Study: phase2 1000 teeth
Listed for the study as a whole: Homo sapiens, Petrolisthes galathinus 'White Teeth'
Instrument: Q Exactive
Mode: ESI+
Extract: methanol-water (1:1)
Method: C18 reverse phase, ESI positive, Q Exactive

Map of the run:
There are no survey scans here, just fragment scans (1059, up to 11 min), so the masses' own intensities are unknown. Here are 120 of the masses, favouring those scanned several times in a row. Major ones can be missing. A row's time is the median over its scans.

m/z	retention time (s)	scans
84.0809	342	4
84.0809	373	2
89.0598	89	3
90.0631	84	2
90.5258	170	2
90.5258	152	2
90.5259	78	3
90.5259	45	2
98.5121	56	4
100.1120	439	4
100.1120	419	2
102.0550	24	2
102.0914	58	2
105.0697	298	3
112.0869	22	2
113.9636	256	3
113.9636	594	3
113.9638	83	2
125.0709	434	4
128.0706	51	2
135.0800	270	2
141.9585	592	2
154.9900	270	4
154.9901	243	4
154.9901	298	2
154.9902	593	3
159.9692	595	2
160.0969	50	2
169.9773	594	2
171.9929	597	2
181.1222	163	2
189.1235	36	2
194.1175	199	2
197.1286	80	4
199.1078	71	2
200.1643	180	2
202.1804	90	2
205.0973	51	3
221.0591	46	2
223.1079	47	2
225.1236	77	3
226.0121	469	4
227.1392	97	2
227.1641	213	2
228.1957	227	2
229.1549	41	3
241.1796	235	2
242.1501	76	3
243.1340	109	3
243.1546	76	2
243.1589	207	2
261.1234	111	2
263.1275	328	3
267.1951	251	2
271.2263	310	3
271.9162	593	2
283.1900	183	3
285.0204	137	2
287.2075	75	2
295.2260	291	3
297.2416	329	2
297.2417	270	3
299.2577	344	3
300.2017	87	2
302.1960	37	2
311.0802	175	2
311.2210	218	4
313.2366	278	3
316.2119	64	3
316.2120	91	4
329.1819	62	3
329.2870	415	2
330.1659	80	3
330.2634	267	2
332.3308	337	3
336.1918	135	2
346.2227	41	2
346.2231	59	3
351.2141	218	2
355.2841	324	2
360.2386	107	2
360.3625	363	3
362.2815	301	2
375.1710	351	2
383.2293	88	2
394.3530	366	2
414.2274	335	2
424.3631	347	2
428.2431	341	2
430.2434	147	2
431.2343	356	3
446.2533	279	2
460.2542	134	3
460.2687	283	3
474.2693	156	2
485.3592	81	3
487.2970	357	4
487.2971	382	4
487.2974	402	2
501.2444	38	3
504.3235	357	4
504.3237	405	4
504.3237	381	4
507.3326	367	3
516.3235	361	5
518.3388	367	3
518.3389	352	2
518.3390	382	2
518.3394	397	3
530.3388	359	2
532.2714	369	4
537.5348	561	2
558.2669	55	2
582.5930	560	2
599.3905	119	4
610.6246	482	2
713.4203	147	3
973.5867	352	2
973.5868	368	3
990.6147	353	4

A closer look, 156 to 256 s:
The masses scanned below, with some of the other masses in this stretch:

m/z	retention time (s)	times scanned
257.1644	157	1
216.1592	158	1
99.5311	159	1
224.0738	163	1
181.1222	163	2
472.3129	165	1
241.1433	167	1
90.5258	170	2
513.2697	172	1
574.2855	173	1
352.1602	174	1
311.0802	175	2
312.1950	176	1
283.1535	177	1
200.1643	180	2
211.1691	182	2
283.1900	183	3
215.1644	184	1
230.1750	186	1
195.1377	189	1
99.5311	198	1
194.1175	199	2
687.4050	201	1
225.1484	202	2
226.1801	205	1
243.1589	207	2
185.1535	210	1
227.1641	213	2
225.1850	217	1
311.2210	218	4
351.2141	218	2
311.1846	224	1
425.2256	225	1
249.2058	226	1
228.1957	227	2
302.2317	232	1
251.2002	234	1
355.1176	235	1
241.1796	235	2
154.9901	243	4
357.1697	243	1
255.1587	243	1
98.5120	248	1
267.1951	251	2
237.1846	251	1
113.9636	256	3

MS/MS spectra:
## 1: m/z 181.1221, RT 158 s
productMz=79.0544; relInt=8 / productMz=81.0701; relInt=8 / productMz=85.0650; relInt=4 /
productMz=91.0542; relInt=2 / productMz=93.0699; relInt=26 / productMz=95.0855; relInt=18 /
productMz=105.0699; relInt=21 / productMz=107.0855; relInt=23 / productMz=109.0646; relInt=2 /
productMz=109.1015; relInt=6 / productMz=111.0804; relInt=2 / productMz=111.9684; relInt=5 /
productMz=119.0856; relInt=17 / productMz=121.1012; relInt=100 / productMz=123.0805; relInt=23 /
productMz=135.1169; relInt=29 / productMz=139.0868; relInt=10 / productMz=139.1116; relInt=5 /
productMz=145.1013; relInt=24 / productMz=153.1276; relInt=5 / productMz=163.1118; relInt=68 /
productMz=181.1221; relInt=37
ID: C11H16O2, [M+H]+: Dihydroactinidiolide or an isomer (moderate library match). CC1(C)CCCC2(C)OC(=O)C=C12.
Peak assignments:
- m/z 79.0544 C6H7+
- m/z 81.0701 C6H9+
- m/z 91.0542 C7H7+
- m/z 93.0699 C7H9+
- m/z 95.0855 C7H11+
- m/z 105.0699 C8H9+
- m/z 107.0855 C8H11+
- m/z 109.1015 C8H13+
- m/z 119.0856 C9H11+
- m/z 121.1012 C9H13+
- m/z 123.0805 C8H11O+
- m/z 135.1169 C10H15+
- m/z 145.1013 C11H13+
- m/z 153.1276 C10H17O+
- m/z 163.1118 C11H15O+
- m/z 181.1221 C11H17O2+ precursor

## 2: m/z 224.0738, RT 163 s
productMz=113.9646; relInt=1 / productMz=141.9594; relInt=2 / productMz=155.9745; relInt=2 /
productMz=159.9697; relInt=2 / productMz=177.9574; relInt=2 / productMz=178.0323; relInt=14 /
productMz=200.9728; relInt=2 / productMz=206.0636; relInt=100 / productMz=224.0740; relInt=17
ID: Ion C11H14NO2S+, likely [M+H]+ of C11H13NO2S; structure open.
Peak assignments:
- m/z 178.0323 C9H8NOS+
- m/z 206.0636 C11H12NOS+
- m/z 224.0740 C11H14NO2S+ precursor
Structure candidates for C11H13NO2S [M+H]+, most likely first:
- O=C1CCC2(c3cccs3)OCCCN12, p=14%
- none of these, p=86%

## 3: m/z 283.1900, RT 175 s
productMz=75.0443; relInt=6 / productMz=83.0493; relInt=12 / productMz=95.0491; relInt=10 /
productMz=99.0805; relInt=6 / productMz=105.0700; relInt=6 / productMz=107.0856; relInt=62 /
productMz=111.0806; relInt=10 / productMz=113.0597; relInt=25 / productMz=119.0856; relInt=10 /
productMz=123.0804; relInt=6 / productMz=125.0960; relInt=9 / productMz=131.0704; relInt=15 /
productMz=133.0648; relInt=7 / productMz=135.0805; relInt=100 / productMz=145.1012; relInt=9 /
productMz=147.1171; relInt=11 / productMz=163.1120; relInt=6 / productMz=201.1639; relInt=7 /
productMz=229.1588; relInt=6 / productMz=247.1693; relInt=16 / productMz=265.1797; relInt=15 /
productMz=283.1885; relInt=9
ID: Ion C16H27O4+, likely [M+H]+ of C16H26O4; structure open.
Peak assignments:
- m/z 75.0443 C3H7O2+
- m/z 83.0493 C5H7O+
- m/z 95.0491 C6H7O+
- m/z 99.0805 C6H11O+
- m/z 105.0700 C8H9+
- m/z 107.0856 C8H11+
- m/z 111.0806 C7H11O+
- m/z 113.0597 C6H9O2+
- m/z 119.0856 C9H11+
- m/z 123.0804 C8H11O+
- m/z 125.0960 C8H13O+
- m/z 131.0704 C6H11O3+
- m/z 133.0648 C9H9O+
- m/z 135.0805 C9H11O+
- m/z 145.1012 C11H13+
- m/z 147.1171 C11H15+
- m/z 163.1120 C11H15O+
- m/z 201.1639 C15H21+
- m/z 229.1588 C16H21O+
- m/z 247.1693 C16H23O2+
- m/z 265.1797 C16H25O3+
- m/z 283.1885 C16H27O4+ precursor

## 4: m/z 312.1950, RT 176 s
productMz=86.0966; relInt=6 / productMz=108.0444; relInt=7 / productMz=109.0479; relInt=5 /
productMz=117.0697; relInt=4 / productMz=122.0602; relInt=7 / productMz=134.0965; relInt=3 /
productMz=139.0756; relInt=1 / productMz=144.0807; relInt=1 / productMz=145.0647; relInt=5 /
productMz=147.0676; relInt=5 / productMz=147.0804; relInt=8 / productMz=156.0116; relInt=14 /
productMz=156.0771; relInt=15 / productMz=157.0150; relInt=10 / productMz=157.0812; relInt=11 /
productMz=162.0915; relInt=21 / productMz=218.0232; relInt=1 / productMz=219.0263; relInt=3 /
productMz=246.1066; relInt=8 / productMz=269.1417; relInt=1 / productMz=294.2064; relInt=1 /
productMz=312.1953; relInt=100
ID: Candidate ion formulas, none certain: C12H30N3O4S+ 0.09. Fragments with one fitting formula: 134.0965 C9H12N+, 122.0602 C7H8NO+, 117.0697 C9H9+, 86.0966 C5H12N+.

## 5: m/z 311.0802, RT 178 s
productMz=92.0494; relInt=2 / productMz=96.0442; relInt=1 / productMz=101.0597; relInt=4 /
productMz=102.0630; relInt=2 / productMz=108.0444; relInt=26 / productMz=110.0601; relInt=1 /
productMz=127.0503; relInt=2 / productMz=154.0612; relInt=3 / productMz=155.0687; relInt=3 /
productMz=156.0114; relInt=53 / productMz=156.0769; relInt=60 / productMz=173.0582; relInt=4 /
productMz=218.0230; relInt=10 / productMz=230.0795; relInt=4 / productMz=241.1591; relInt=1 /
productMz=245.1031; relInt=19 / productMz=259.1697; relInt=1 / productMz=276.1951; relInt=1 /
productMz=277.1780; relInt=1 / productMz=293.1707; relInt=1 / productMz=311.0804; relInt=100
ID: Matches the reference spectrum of Sulfadimethoxine. Formula C12H14N4O4S, ion [M+H]+, structure COc1cc(NS(=O)(=O)c2ccc(N)cc2)nc(OC)n1. Belongs to Benzenoids / Benzene and substituted derivatives.
Peak assignments:
- m/z 92.0494 C6H6N+ (*c1ccc(N)cc1)
- m/z 108.0444 C6H6NO+
- m/z 110.0601 C6H8NO+
- m/z 127.0503 C5H7N2O2+
- m/z 154.0612 C6H8N3O2+ (*Nc1cc(OC)nc(OC)n1)
- m/z 156.0114 C6H6NO2S+ (*S(=O)(=O)c1ccc(N)cc1)
- m/z 156.0769 C6H10N3O2+ (*Nc1cc(OC)nc(OC)n1)
- m/z 218.0230 C6H8N3O4S+ (*S(=O)(=O)Nc1cc(OC)nc(OC)n1)
- m/z 245.1031 C12H13N4O2+
- m/z 311.0804 C12H15N4O4S+ precursor

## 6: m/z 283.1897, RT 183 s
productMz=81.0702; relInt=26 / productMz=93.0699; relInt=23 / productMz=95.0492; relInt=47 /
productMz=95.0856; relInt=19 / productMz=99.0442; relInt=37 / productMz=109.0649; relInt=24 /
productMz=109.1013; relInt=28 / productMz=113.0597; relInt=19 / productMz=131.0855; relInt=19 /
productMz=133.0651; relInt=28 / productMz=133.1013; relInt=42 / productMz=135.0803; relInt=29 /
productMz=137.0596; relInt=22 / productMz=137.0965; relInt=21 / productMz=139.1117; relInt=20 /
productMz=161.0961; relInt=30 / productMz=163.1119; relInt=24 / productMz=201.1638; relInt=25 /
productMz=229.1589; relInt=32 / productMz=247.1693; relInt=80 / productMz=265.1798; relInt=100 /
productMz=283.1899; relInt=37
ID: Composition C16H27O4+; not identified further.
Peak assignments:
- m/z 81.0702 C6H9+
- m/z 93.0699 C7H9+
- m/z 95.0492 C6H7O+
- m/z 95.0856 C7H11+
- m/z 99.0442 C5H7O2+
- m/z 109.0649 C7H9O+
- m/z 109.1013 C8H13+
- m/z 113.0597 C6H9O2+
- m/z 131.0855 C10H11+
- m/z 133.0651 C9H9O+
- m/z 133.1013 C10H13+
- m/z 135.0803 C9H11O+
- m/z 137.0596 C8H9O2+
- m/z 137.0965 C9H13O+
- m/z 139.1117 C9H15O+
- m/z 163.1119 C11H15O+
- m/z 201.1638 C15H21+
- m/z 229.1589 C16H21O+
- m/z 247.1693 C16H23O2+
- m/z 265.1798 C16H25O3+
- m/z 283.1899 C16H27O4+ precursor

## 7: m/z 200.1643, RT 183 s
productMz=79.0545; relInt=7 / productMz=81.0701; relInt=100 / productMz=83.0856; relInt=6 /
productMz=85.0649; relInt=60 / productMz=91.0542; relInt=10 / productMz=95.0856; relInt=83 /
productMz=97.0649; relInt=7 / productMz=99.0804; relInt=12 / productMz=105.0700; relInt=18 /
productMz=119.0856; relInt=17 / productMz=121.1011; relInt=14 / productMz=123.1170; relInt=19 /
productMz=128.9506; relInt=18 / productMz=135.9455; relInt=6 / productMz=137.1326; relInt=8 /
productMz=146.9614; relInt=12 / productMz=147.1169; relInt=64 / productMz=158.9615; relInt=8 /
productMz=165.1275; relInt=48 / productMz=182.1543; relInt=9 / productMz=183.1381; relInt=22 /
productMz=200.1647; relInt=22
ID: Composition C11H22NO2+; not identified further.
Peak assignments:
- m/z 79.0545 C6H7+
- m/z 81.0701 C6H9+
- m/z 83.0856 C6H11+
- m/z 85.0649 C5H9O+
- m/z 91.0542 C7H7+
- m/z 95.0856 C7H11+
- m/z 97.0649 C6H9O+
- m/z 99.0804 C6H11O+
- m/z 105.0700 C8H9+
- m/z 119.0856 C9H11+
- m/z 121.1011 C9H13+
- m/z 123.1170 C9H15+
- m/z 137.1326 C10H17+
- m/z 147.1169 C11H15+
- m/z 165.1275 C11H17O+
- m/z 182.1543 C11H20NO+
- m/z 183.1381 C11H19O2+
- m/z 200.1647 C11H22NO2+ precursor

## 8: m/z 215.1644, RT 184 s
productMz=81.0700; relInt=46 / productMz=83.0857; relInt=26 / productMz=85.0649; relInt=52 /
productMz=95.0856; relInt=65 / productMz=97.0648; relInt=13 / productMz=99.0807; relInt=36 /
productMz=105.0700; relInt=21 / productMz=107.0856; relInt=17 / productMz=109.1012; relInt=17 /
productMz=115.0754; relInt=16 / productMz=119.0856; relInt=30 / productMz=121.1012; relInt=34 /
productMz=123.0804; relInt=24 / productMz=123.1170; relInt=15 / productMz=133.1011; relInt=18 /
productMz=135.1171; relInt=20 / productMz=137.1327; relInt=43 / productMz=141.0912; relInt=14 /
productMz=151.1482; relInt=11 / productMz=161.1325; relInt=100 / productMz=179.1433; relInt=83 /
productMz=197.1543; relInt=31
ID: Level 3: related to the [M+H]+ ion of 3-hydroxylauric acid, CCCCCCCCCC(O)CC(=O)O, with -H2 (-2.0157 Da). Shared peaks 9, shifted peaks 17. Ion C12H23O3+, neutral C12H22O3. Likely change: two fewer hydrogens (one more ring or double bond). The scaffold is a hypothesis.
Peak assignments:
- m/z 81.0700 C6H9+
- m/z 83.0857 C6H11+
- m/z 85.0649 C5H9O+
- m/z 95.0856 C7H11+
- m/z 97.0648 C6H9O+
- m/z 99.0807 C6H11O+
- m/z 105.0700 C8H9+
- m/z 107.0856 C8H11+
- m/z 109.1012 C8H13+
- m/z 115.0754 C6H11O2+
- m/z 119.0856 C9H11+
- m/z 121.1012 C9H13+
- m/z 123.1170 C9H15+
- m/z 133.1011 C10H13+
- m/z 135.1171 C10H15+
- m/z 137.1327 C10H17+
- m/z 141.0912 C8H13O2+
- m/z 161.1325 C12H17+
- m/z 179.1433 C12H19O+
- m/z 197.1543 C12H21O2+

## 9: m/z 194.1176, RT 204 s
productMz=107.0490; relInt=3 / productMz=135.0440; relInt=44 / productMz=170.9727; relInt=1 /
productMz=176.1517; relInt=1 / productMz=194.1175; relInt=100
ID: Composition C11H16NO2+; not identified further.
Peak assignments:
- m/z 107.0490 C7H7O+
- m/z 135.0440 C8H7O2+
- m/z 194.1175 C11H16NO2+ precursor

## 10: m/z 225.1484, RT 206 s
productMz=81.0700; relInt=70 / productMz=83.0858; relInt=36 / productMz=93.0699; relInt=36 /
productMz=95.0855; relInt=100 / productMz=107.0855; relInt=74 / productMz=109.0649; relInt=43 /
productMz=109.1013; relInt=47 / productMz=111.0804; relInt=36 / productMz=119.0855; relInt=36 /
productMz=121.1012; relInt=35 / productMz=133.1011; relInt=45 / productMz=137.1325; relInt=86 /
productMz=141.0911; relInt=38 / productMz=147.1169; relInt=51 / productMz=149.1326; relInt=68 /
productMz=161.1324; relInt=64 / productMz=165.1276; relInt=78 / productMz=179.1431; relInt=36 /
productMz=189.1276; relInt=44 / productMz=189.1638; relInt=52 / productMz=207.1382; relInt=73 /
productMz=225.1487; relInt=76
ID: Composition C13H21O3+; not identified further.
Peak assignments:
- m/z 81.0700 C6H9+
- m/z 83.0858 C6H11+
- m/z 93.0699 C7H9+
- m/z 95.0855 C7H11+
- m/z 107.0855 C8H11+
- m/z 109.0649 C7H9O+
- m/z 109.1013 C8H13+
- m/z 111.0804 C7H11O+
- m/z 119.0855 C9H11+
- m/z 121.1012 C9H13+
- m/z 133.1011 C10H13+
- m/z 137.1325 C10H17+
- m/z 141.0911 C8H13O2+
- m/z 147.1169 C11H15+
- m/z 149.1326 C11H17+
- m/z 161.1324 C12H17+
- m/z 165.1276 C11H17O+
- m/z 179.1431 C12H19O+
- m/z 189.1276 C13H17O+
- m/z 207.1382 C13H19O2+
- m/z 225.1487 C13H21O3+ precursor

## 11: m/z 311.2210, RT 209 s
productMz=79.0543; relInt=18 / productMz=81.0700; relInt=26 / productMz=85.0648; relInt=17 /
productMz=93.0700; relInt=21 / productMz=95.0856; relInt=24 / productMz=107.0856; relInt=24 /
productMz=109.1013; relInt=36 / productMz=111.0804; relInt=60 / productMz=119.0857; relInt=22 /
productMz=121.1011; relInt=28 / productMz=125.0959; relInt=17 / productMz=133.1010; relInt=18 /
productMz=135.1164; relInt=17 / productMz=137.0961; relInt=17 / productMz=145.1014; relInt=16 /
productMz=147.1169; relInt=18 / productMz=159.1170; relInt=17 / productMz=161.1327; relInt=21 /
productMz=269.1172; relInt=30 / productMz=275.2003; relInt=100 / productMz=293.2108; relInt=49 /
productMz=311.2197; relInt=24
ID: Composition C18H31O4+; not identified further.
Peak assignments:
- m/z 79.0543 C6H7+
- m/z 81.0700 C6H9+
- m/z 85.0648 C5H9O+
- m/z 93.0700 C7H9+
- m/z 95.0856 C7H11+
- m/z 107.0856 C8H11+
- m/z 109.1013 C8H13+
- m/z 111.0804 C7H11O+
- m/z 119.0857 C9H11+
- m/z 121.1011 C9H13+
- m/z 125.0959 C8H13O+
- m/z 133.1010 C10H13+
- m/z 135.1164 C10H15+
- m/z 137.0961 C9H13O+
- m/z 145.1014 C11H13+
- m/z 147.1169 C11H15+
- m/z 159.1170 C12H15+
- m/z 161.1327 C12H17+
- m/z 275.2003 C18H27O2+
- m/z 293.2108 C18H29O3+
- m/z 311.2197 C18H31O4+ precursor

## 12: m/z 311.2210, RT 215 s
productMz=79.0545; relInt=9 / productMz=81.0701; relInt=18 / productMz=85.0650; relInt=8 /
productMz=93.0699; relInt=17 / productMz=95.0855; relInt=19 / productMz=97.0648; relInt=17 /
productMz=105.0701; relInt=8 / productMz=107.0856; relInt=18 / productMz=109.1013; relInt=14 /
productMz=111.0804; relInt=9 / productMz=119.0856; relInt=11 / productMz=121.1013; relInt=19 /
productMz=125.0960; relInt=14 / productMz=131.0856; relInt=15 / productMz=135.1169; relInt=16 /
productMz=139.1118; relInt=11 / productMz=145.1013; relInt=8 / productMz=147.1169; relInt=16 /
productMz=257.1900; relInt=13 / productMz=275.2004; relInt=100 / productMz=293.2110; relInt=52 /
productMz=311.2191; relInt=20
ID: Composition C18H31O4+; not identified further. Likely class: Fatty Acyls.
Peak assignments:
- m/z 79.0545 C6H7+
- m/z 81.0701 C6H9+
- m/z 85.0650 C5H9O+
- m/z 93.0699 C7H9+
- m/z 95.0855 C7H11+
- m/z 97.0648 C6H9O+
- m/z 105.0701 C8H9+
- m/z 107.0856 C8H11+
- m/z 109.1013 C8H13+
- m/z 111.0804 C7H11O+
- m/z 119.0856 C9H11+
- m/z 121.1013 C9H13+
- m/z 125.0960 C8H13O+
- m/z 131.0856 C10H11+
- m/z 135.1169 C10H15+
- m/z 139.1118 C9H15O+
- m/z 145.1013 C11H13+
- m/z 147.1169 C11H15+
- m/z 257.1900 C18H25O+
- m/z 275.2004 C18H27O2+
- m/z 293.2110 C18H29O3+
- m/z 311.2191 C18H31O4+ precursor

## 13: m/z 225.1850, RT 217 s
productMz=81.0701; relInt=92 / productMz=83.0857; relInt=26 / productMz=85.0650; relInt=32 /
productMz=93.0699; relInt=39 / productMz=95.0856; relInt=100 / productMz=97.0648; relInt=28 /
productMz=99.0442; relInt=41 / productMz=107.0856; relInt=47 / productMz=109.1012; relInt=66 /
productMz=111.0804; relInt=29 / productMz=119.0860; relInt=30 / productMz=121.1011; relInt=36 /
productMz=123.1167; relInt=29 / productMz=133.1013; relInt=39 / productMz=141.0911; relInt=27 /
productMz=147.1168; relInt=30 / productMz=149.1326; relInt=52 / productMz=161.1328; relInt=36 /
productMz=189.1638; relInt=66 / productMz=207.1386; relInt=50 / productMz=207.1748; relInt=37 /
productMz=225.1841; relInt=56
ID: Composition C14H25O2+; not identified further.
Peak assignments:
- m/z 81.0701 C6H9+
- m/z 83.0857 C6H11+
- m/z 85.0650 C5H9O+
- m/z 93.0699 C7H9+
- m/z 95.0856 C7H11+
- m/z 97.0648 C6H9O+
- m/z 99.0442 C5H7O2+
- m/z 107.0856 C8H11+
- m/z 109.1012 C8H13+
- m/z 111.0804 C7H11O+
- m/z 119.0860 C9H11+
- m/z 121.1011 C9H13+
- m/z 123.1167 C9H15+
- m/z 141.0911 C8H13O2+
- m/z 147.1168 C11H15+
- m/z 149.1326 C11H17+
- m/z 161.1328 C12H17+
- m/z 189.1638 C14H21+
- m/z 207.1748 C14H23O+
- m/z 225.1841 C14H25O2+ precursor

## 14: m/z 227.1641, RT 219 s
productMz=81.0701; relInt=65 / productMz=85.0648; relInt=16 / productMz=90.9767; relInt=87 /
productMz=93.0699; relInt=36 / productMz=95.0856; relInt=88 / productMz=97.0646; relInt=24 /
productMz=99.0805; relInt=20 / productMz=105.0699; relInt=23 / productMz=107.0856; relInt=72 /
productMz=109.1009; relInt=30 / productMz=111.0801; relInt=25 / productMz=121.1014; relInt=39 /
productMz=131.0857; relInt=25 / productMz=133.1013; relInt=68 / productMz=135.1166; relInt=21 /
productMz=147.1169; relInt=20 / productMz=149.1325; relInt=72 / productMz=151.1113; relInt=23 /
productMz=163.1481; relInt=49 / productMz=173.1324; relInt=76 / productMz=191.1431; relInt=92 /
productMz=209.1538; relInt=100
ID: Composition C13H23O3+; not identified further.
Peak assignments:
- m/z 81.0701 C6H9+
- m/z 85.0648 C5H9O+
- m/z 93.0699 C7H9+
- m/z 95.0856 C7H11+
- m/z 97.0646 C6H9O+
- m/z 99.0805 C6H11O+
- m/z 105.0699 C8H9+
- m/z 107.0856 C8H11+
- m/z 109.1009 C8H13+
- m/z 111.0801 C7H11O+
- m/z 121.1014 C9H13+
- m/z 131.0857 C10H11+
- m/z 133.1013 C10H13+
- m/z 135.1166 C10H15+
- m/z 147.1169 C11H15+
- m/z 149.1325 C11H17+
- m/z 151.1113 C10H15O+
- m/z 163.1481 C12H19+
- m/z 173.1324 C13H17+
- m/z 191.1431 C13H19O+
- m/z 209.1538 C13H21O2+

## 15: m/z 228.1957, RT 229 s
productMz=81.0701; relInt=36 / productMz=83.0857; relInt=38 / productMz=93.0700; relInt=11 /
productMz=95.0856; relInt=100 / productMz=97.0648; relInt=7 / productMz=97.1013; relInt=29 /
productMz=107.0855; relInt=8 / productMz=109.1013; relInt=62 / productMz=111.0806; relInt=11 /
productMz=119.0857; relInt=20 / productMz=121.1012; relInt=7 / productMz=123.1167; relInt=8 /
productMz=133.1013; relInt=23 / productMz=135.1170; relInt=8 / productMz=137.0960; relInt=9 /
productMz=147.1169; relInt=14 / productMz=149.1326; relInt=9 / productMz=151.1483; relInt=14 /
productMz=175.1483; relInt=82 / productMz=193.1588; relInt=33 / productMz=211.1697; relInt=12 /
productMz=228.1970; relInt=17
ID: Composition C13H26NO2+; not identified further. Likely class: Fatty Acyls.
Peak assignments:
- m/z 81.0701 C6H9+
- m/z 83.0857 C6H11+
- m/z 93.0700 C7H9+
- m/z 95.0856 C7H11+
- m/z 97.0648 C6H9O+
- m/z 97.1013 C7H13+
- m/z 107.0855 C8H11+
- m/z 109.1013 C8H13+
- m/z 111.0806 C7H11O+
- m/z 119.0857 C9H11+
- m/z 121.1012 C9H13+
- m/z 123.1167 C9H15+
- m/z 133.1013 C10H13+
- m/z 135.1170 C10H15+
- m/z 147.1169 C11H15+
- m/z 149.1326 C11H17+
- m/z 151.1483 C11H19+
- m/z 175.1483 C13H19+
- m/z 193.1588 C13H21O+
- m/z 211.1697 C13H23O2+
- m/z 228.1970 C13H26NO2+ precursor

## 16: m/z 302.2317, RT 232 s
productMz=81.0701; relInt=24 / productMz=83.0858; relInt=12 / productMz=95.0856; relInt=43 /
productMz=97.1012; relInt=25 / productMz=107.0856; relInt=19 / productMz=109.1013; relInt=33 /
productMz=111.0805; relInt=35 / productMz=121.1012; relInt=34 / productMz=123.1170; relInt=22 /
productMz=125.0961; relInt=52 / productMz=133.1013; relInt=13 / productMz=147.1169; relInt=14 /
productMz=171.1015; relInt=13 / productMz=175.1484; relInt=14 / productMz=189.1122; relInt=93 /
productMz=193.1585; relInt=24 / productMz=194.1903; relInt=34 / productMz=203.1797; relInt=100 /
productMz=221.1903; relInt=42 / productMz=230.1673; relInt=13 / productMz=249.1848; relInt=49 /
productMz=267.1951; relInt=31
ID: Composition C16H32NO4+; not identified further.
Peak assignments:
- m/z 81.0701 C6H9+
- m/z 83.0858 C6H11+
- m/z 95.0856 C7H11+
- m/z 97.1012 C7H13+
- m/z 107.0856 C8H11+
- m/z 109.1013 C8H13+
- m/z 111.0805 C7H11O+
- m/z 121.1012 C9H13+
- m/z 123.1170 C9H15+
- m/z 125.0961 C8H13O+
- m/z 133.1013 C10H13+
- m/z 147.1169 C11H15+
- m/z 171.1015 C9H15O3+
- m/z 175.1484 C13H19+
- m/z 189.1122 C9H17O4+
- m/z 193.1585 C13H21O+
- m/z 194.1903 C13H24N+
- m/z 203.1797 C15H23+
- m/z 221.1903 C15H25O+
- m/z 230.1673 C16H22O+•
- m/z 249.1848 C16H25O2+
- m/z 267.1951 C16H27O3+

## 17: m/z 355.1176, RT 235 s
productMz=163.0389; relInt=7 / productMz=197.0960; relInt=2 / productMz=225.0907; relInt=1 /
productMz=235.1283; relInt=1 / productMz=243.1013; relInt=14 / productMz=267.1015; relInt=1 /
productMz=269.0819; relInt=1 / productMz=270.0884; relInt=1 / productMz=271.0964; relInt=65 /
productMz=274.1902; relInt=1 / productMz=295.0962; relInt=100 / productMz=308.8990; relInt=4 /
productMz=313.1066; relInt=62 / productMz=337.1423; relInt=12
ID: Likely Triacetyl resveratrol, CC(=O)Oc1ccc(C=Cc2cc(OC(C)=O)cc(OC(C)=O)c2)cc1 (C20H18O6, [M+H]+). Likely class: Stilbenes.
Peak assignments:
- m/z 163.0389 C9H7O3+
- m/z 243.1013 C15H15O3+
- m/z 271.0964 C16H15O4+
- m/z 295.0962 C18H15O4+
- m/z 313.1066 C18H17O5+
Structure candidates for C20H18O6 [M+H]+, most likely first:
- Triacetyl resveratrol, CC(=O)Oc1ccc(C=Cc2cc(OC(C)=O)cc(OC(C)=O)c2)cc1, p=87%
- none of these, p=13%

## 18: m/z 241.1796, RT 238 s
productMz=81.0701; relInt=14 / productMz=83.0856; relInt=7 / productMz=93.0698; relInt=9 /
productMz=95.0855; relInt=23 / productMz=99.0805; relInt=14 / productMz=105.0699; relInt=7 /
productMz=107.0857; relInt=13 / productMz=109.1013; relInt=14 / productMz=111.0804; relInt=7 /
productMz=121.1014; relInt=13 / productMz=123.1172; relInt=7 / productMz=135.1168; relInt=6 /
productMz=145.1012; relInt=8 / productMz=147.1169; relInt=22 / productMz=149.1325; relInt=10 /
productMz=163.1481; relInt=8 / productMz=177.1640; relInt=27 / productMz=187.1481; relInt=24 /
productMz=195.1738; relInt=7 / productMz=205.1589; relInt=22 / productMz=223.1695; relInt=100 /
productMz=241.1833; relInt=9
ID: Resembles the [M+H]+ spectrum of FA 18:2;O (m/z 297.2424); the precursor differs by -C4H8. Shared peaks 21, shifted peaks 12. So [M+H]+ of C14H24O3. Most simply C4H8 fewer (shorter chain), position undetermined. The link is tentative.
Peak assignments:
- m/z 81.0701 C6H9+
- m/z 83.0856 C6H11+
- m/z 93.0698 C7H9+
- m/z 95.0855 C7H11+
- m/z 99.0805 C6H11O+
- m/z 105.0699 C8H9+
- m/z 107.0857 C8H11+
- m/z 109.1013 C8H13+
- m/z 111.0804 C7H11O+
- m/z 121.1014 C9H13+
- m/z 123.1172 C9H15+
- m/z 135.1168 C10H15+
- m/z 145.1012 C11H13+
- m/z 147.1169 C11H15+
- m/z 149.1325 C11H17+
- m/z 163.1481 C12H19+
- m/z 177.1640 C13H21+
- m/z 187.1481 C14H19+
- m/z 195.1738 C13H23O+
- m/z 205.1589 C14H21O+
- m/z 223.1695 C14H23O2+

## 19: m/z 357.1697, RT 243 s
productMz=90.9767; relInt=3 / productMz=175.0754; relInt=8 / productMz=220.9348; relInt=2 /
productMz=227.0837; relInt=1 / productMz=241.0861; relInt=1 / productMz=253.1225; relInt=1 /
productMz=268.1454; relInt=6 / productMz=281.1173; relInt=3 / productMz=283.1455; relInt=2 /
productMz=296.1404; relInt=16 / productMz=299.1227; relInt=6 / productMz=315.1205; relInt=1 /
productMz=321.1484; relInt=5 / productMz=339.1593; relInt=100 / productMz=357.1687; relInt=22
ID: Composition C21H25O5+; not identified further.
Peak assignments:
- m/z 175.0754 C11H11O2+
- m/z 296.1404 C19H20O3+•
- m/z 321.1484 C21H21O3+
- m/z 339.1593 C21H23O4+
- m/z 357.1687 C21H25O5+ precursor

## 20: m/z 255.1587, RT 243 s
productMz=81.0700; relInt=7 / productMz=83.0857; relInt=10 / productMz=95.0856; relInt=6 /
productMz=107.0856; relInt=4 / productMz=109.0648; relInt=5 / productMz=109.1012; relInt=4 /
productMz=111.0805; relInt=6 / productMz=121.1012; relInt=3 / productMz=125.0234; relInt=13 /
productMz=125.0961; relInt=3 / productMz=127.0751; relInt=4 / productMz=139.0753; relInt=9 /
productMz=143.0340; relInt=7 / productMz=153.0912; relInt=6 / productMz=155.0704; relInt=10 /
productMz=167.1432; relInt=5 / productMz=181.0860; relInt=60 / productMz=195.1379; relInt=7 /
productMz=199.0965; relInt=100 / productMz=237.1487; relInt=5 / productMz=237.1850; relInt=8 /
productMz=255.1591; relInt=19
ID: Composition C14H23O4+; not identified further.
Peak assignments:
- m/z 81.0700 C6H9+
- m/z 83.0857 C6H11+
- m/z 95.0856 C7H11+
- m/z 109.0648 C7H9O+
- m/z 109.1012 C8H13+
- m/z 111.0805 C7H11O+
- m/z 125.0234 C6H5O3+
- m/z 139.0753 C8H11O2+
- m/z 143.0340 C6H7O4+
- m/z 153.0912 C9H13O2+
- m/z 155.0704 C8H11O3+
- m/z 167.1432 C11H19O+
- m/z 181.0860 C10H13O3+
- m/z 195.1379 C12H19O2+
- m/z 199.0965 C10H15O4+
- m/z 237.1487 C14H21O3+
- m/z 255.1591 C14H23O4+ precursor

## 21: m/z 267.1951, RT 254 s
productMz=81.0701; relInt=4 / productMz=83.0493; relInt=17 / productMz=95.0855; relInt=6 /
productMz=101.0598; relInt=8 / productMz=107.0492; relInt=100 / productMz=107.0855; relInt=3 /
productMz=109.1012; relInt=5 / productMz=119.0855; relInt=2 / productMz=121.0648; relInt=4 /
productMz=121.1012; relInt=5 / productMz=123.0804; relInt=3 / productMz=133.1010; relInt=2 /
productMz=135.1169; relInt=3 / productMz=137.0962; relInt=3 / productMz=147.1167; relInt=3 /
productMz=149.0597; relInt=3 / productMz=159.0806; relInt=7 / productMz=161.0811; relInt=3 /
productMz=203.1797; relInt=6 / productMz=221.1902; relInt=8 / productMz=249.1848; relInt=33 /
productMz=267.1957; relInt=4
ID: Composition C16H27O3+; not identified further.
Peak assignments:
- m/z 81.0701 C6H9+
- m/z 83.0493 C5H7O+
- m/z 95.0855 C7H11+
- m/z 101.0598 C5H9O2+
- m/z 107.0492 C7H7O+
- m/z 109.1012 C8H13+
- m/z 121.1012 C9H13+
- m/z 203.1797 C15H23+
- m/z 221.1902 C15H25O+
- m/z 249.1848 C16H25O2+
- m/z 267.1957 C16H27O3+ precursor

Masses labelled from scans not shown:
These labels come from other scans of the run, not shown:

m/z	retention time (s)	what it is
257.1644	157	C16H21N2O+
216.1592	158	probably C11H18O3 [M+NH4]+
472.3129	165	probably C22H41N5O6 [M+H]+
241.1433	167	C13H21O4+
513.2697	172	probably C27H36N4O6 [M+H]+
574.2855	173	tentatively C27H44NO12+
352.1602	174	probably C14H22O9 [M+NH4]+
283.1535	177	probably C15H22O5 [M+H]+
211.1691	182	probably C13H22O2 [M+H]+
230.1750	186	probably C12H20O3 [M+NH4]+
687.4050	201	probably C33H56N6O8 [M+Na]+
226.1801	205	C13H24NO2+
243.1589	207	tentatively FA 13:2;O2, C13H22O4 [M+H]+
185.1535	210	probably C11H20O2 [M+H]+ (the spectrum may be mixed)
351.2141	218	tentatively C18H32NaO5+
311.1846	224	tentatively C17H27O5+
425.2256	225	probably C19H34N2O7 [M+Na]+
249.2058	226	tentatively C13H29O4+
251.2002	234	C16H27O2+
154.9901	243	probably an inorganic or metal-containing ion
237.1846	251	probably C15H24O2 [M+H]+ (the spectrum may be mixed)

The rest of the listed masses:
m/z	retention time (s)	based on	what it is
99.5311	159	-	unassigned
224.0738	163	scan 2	probably C11H13NO2S [M+H]+
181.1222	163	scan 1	tentatively Dihydroactinidiolide or an isomer, C11H16O2 [M+H]+
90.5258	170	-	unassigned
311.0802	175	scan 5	putatively Sulfadimethoxine, C12H14N4O4S [M+H]+, often an added standard
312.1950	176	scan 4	unassigned
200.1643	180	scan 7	C11H22NO2+
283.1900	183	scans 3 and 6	probably C16H26O4 [M+H]+
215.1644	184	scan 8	probably C12H22O3 [M+H]+
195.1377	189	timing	probably [M+H-H2O]+ of the molecule that gives 230.1750 (C12H20O3)
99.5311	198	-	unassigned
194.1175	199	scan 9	C11H16NO2+
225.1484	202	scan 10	C13H21O3+
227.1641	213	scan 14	C13H23O3+
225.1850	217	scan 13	C14H25O2+
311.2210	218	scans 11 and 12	C18H31O4+
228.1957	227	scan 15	C13H26NO2+
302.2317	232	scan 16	C16H32NO4+
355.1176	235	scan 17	likely Triacetyl resveratrol, C20H18O6 [M+H]+
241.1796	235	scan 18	probably C14H24O3 [M+H]+
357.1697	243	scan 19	C21H25O5+
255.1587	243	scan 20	C14H23O4+
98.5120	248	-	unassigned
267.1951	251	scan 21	C16H27O3+
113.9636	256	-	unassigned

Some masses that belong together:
- At 186 s, 2 masses probably come from one molecule, C12H20O3: 230.1750 [M+NH4]+ and 195.1377 [M+H-H2O]+.